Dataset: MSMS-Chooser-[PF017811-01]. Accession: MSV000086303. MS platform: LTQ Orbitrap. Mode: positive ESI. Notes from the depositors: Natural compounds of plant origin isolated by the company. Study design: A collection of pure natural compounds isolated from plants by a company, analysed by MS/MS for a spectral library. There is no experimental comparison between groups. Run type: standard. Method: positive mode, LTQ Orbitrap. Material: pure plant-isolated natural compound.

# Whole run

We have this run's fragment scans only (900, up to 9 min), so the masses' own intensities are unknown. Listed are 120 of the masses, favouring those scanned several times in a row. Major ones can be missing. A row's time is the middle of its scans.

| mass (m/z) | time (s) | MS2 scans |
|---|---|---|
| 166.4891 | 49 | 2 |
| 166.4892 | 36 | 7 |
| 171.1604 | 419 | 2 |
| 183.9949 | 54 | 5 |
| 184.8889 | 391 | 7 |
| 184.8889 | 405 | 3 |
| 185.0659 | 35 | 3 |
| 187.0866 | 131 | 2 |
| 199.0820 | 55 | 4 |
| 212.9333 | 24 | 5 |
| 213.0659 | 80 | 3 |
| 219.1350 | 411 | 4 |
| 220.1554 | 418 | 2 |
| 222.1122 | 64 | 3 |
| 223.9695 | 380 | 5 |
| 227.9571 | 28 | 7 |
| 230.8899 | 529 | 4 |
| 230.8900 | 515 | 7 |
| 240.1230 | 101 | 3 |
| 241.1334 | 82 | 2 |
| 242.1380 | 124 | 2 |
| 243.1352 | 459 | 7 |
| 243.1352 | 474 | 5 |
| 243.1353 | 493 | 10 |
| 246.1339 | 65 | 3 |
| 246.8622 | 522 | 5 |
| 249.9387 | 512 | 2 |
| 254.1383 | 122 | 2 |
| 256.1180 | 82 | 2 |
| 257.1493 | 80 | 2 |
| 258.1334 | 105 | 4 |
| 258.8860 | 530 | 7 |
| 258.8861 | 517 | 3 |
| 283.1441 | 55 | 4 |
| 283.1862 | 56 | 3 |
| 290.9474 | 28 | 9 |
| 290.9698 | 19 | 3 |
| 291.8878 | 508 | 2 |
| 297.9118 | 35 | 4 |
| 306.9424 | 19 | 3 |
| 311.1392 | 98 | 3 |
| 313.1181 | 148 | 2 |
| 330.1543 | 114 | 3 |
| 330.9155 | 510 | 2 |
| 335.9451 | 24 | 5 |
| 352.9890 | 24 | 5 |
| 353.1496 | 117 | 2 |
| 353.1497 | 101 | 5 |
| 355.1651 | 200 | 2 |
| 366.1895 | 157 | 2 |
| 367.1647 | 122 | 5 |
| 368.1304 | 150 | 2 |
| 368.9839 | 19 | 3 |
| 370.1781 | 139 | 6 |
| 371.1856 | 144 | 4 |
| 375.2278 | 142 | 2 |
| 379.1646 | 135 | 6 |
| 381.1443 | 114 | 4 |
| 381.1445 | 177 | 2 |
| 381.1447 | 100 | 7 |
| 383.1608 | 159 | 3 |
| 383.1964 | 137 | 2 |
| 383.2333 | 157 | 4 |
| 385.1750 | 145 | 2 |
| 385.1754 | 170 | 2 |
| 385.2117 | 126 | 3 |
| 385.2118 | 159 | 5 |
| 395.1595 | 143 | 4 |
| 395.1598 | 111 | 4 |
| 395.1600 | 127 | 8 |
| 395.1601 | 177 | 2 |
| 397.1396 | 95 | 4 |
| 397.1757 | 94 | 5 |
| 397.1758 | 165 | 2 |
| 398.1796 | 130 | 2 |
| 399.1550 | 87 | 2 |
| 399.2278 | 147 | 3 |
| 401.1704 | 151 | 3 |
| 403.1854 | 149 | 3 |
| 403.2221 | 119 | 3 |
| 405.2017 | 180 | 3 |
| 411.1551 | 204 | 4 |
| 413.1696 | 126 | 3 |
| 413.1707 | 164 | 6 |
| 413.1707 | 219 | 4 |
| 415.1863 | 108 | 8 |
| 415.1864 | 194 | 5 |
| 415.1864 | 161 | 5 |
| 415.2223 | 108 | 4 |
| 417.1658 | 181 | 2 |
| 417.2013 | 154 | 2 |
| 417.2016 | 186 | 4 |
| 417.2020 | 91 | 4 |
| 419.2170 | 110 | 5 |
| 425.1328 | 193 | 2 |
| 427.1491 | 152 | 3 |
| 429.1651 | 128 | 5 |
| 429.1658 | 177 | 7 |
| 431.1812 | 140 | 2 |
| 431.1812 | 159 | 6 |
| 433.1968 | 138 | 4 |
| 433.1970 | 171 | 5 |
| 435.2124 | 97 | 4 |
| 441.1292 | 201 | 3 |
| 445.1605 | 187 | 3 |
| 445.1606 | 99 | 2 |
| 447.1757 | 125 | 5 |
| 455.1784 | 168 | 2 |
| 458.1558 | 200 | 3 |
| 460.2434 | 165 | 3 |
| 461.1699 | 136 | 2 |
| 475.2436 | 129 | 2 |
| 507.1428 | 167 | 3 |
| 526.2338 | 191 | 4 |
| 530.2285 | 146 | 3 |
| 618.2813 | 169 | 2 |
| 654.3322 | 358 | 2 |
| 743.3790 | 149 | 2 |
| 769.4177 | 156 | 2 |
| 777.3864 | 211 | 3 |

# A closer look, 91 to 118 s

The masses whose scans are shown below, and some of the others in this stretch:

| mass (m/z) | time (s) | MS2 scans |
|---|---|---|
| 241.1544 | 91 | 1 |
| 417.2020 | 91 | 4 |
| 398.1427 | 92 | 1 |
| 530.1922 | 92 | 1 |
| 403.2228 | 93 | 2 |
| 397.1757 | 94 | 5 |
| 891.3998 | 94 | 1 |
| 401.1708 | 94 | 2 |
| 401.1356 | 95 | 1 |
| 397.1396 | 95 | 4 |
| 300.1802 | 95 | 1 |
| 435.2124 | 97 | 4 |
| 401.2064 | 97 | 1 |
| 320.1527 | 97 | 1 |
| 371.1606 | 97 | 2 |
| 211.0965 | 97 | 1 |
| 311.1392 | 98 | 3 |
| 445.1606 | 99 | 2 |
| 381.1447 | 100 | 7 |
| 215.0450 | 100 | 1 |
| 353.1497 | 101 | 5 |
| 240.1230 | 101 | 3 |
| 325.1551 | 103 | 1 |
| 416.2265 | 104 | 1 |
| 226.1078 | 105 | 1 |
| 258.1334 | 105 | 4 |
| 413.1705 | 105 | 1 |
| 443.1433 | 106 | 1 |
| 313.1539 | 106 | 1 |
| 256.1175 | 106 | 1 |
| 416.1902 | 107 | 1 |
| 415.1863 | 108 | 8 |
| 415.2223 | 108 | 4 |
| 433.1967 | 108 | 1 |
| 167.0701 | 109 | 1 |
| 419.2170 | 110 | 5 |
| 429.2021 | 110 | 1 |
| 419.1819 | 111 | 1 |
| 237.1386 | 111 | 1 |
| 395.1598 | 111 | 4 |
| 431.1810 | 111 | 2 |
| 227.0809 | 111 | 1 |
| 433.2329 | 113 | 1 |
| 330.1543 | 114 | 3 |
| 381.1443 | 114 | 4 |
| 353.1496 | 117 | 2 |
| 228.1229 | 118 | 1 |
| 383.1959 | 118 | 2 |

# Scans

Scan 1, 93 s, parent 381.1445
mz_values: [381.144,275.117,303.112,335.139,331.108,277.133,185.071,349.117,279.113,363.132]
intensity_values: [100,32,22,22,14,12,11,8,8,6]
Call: C21H21N2O5+; most likely C21H20N2O5 as [M+H]+. No structure assigned.

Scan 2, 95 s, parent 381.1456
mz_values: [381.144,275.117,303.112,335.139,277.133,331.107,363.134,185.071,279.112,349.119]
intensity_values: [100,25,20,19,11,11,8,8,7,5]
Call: C21H21N2O5+; most likely C21H20N2O5 as [M+H]+. No structure assigned.

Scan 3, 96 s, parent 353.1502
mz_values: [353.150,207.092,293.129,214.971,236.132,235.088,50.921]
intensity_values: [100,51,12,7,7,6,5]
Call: Neutral losses: C2H4O2 to 293.129, C6H10O4 to 207.092. C20H21N2O4+; most likely C20H20N2O4 as [M+H]+. No structure assigned. This scan alone may not settle the call.

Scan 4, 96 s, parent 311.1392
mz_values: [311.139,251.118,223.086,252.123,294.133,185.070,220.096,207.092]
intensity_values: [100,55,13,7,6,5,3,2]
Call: The ion is C18H19N2O3+.
Ranked candidates for C18H18N2O3 [M+H]+: Orantinib, Cc1[nH]c(C=C2C(O)=Nc3ccccc32)c(C)c1CCC(=O)O (50%); something else (50%)

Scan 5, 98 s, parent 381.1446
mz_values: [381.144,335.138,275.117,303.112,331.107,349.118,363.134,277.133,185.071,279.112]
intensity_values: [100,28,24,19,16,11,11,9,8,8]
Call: C21H21N2O5+; most likely C21H20N2O5 as [M+H]+. No structure assigned.

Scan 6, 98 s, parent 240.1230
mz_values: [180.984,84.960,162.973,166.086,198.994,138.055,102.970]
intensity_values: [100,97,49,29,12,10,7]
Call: Likely inorganic or metal-containing ion.

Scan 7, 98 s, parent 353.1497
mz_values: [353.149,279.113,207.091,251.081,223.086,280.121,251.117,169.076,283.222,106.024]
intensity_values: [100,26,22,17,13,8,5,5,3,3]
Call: C20H21N2O4+; most likely C20H20N2O4 as [M+H]+. No structure assigned.

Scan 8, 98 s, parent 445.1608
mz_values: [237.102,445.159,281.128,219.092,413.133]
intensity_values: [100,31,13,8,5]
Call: Ion formula probably C22H25N2O8+.

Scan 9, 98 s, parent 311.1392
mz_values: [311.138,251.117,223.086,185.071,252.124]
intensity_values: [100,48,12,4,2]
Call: Neutral losses: C2H4O2 to 251.117. Tentatively Orantinib, Cc1[nH]c(C=C2C(O)=Nc3ccccc32)c(C)c1CCC(=O)O (C18H18N2O3, [M+H]+).
Ranked candidates for C18H18N2O3 [M+H]+: Orantinib, Cc1[nH]c(C=C2C(O)=Nc3ccccc32)c(C)c1CCC(=O)O (51%); something else (49%)

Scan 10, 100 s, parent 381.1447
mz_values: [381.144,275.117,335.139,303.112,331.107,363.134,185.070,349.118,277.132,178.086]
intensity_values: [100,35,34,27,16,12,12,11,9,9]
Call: C21H21N2O5+; most likely C21H20N2O5 as [M+H]+. No structure assigned.

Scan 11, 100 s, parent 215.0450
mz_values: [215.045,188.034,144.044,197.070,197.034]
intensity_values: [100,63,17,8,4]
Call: C11H7N2O3+; most likely C11H6N2O3 as [M+H]+. No structure assigned.
Ranked candidates for C11H6N2O3 [M+H]+: 1H-Pyrido[3,4-b]indole-1,3 4(2H,9H)-trione, O=C1N=C(O)c2[nH]c3ccccc3c2C1=O (17%); something else (83%)

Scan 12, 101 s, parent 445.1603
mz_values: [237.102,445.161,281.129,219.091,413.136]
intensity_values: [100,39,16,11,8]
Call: Ion formula probably C22H25N2O8+.

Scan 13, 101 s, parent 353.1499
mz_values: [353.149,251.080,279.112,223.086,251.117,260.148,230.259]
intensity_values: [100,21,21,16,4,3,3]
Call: C20H21N2O4+; most likely C20H20N2O4 as [M+H]+. No structure assigned.

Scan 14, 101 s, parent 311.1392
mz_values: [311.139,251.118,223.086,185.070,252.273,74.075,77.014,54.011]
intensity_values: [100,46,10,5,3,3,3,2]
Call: The ion is C18H19N2O3+.
Ranked candidates for C18H18N2O3 [M+H]+: Orantinib, Cc1[nH]c(C=C2C(O)=Nc3ccccc32)c(C)c1CCC(=O)O (50%); something else (50%)

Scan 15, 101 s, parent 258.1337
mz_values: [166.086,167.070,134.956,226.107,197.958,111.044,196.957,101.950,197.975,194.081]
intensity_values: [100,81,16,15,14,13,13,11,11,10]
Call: Neutral losses: CH4O to 226.107, C3H9NO2 to 167.070. C12H20NO5+; most likely C12H19NO5 as [M+H]+. No structure assigned.
Ranked candidates for C12H19NO5 [M+H]+: COC(=O)CCC1(CCC(=O)OC)CCC(=O)N1 (38%); CCC(=O)NC1C=CC(CC(=O)OC)OC1CO (10%); something else (52%)

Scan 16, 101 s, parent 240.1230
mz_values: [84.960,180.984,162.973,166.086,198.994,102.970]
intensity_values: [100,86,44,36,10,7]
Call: Likely inorganic or metal-containing ion.

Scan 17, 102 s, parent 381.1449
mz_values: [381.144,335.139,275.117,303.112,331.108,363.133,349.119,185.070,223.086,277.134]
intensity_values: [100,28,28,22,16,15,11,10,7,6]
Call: The ion is C21H21N2O5+.

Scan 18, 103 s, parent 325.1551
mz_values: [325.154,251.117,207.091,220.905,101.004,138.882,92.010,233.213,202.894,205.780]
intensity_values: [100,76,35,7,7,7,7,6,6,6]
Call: Ion formula probably C19H21N2O3+.

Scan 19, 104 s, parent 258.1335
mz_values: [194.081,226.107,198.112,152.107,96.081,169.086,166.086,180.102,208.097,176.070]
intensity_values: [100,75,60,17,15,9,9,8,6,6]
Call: C12H20NO5+; most likely C12H19NO5 as [M+H]+. No structure assigned.

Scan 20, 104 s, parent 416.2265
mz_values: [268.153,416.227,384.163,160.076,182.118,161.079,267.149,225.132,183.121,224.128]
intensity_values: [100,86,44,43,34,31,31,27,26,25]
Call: The ion is C23H31N2O5+. The selected precursor is its M+1 isotope peak.

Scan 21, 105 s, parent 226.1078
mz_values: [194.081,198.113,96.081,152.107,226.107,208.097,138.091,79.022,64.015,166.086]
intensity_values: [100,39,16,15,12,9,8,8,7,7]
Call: The ion is C11H16NO4+.

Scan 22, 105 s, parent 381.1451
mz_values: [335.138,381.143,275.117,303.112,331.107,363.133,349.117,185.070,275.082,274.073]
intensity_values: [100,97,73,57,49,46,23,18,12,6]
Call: The ion is C21H21N2O5+.

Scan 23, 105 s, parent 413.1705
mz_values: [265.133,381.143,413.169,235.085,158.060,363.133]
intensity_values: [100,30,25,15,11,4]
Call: Neutral losses: CH4O to 381.143. Ion formula probably C22H25N2O6+. This ion alone may not settle the call.

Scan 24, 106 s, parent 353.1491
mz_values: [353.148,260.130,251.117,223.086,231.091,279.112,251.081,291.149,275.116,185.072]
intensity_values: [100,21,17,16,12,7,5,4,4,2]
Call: Ion formula probably C20H21N2O4+.

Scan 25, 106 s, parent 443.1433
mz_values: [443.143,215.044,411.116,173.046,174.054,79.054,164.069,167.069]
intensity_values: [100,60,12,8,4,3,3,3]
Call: Neutral losses: CH4O to 411.116. Small ions: 79.054 C6H7+.

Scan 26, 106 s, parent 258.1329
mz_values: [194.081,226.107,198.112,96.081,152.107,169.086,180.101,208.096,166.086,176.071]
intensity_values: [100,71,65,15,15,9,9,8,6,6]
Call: C12H20NO5+; most likely C12H19NO5 as [M+H]+. No structure assigned.

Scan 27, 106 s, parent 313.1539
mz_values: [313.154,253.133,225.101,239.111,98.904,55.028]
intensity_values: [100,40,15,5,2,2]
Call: Neutral losses: C2H4O2 to 253.133. Ion formula probably C18H21N2O3+.

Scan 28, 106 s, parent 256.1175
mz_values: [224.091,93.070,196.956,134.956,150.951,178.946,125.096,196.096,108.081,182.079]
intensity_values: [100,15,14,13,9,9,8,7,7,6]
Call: Neutral losses: CH4O to 224.091. Ion formula probably C12H18NO5+.

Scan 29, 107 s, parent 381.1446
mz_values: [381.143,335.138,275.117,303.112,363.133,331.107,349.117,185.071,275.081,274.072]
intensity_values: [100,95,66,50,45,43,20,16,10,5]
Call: The ion is C21H21N2O5+.

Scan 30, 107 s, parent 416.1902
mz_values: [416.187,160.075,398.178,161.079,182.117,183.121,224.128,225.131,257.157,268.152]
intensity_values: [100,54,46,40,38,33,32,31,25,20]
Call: The ion is C22H27N2O6+. The selected precursor is its M+1 isotope peak.

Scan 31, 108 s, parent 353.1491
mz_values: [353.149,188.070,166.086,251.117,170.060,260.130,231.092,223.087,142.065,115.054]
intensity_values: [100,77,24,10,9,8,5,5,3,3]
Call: The ion is C20H21N2O4+.

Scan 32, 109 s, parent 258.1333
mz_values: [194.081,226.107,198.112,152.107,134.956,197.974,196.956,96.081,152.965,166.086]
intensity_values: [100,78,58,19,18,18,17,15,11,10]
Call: C12H20NO5+; most likely C12H19NO5 as [M+H]+. No structure assigned.

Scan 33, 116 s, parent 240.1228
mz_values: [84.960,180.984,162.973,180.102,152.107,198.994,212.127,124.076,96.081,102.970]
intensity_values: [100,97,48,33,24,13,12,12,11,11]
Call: Likely inorganic or metal-containing ion.

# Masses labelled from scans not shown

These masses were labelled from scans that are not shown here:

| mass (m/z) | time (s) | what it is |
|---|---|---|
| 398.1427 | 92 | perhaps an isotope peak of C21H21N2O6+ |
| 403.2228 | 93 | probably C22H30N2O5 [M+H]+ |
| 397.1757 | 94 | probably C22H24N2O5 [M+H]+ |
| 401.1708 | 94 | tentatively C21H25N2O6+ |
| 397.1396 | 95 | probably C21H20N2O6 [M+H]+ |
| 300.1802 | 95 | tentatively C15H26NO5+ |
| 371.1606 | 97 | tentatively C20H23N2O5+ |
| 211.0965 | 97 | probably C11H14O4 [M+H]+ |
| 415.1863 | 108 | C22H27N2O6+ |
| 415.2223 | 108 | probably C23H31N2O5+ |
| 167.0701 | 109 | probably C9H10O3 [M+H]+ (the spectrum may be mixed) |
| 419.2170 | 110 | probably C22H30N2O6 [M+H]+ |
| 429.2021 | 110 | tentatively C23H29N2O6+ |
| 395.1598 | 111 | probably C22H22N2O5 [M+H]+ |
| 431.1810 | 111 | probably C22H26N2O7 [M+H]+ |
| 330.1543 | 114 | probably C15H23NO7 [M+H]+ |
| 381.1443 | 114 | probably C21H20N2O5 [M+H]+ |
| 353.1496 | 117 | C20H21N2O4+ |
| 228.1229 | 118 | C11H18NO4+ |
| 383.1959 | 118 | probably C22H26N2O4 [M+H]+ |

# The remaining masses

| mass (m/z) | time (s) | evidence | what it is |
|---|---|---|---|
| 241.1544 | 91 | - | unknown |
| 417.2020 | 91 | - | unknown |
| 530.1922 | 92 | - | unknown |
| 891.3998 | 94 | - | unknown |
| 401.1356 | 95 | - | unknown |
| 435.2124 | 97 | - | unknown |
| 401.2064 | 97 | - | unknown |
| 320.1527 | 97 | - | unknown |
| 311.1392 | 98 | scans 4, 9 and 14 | tentatively Orantinib, C18H18N2O3 [M+H]+ |
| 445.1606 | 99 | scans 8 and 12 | tentatively C22H25N2O8+ |
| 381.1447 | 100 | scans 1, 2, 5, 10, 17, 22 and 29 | probably C21H20N2O5 [M+H]+ |
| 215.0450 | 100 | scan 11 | probably C11H6N2O3 [M+H]+ |
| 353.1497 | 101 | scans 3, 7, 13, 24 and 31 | probably C20H20N2O4 [M+H]+ |
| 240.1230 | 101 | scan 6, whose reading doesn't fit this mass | unknown |
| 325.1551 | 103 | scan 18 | tentatively C19H21N2O3+ |
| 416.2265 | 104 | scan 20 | perhaps an isotope peak of C23H31N2O5+ |
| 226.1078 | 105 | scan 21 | C11H16NO4+ |
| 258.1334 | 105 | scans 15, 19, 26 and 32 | probably C12H19NO5 [M+H]+ |
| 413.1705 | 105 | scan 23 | tentatively C22H25N2O6+ |
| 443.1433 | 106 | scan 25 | unknown |
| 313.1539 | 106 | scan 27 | tentatively C18H21N2O3+ |
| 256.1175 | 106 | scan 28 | tentatively C12H18NO5+ |
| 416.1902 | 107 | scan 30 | perhaps an isotope peak of C22H27N2O6+ |
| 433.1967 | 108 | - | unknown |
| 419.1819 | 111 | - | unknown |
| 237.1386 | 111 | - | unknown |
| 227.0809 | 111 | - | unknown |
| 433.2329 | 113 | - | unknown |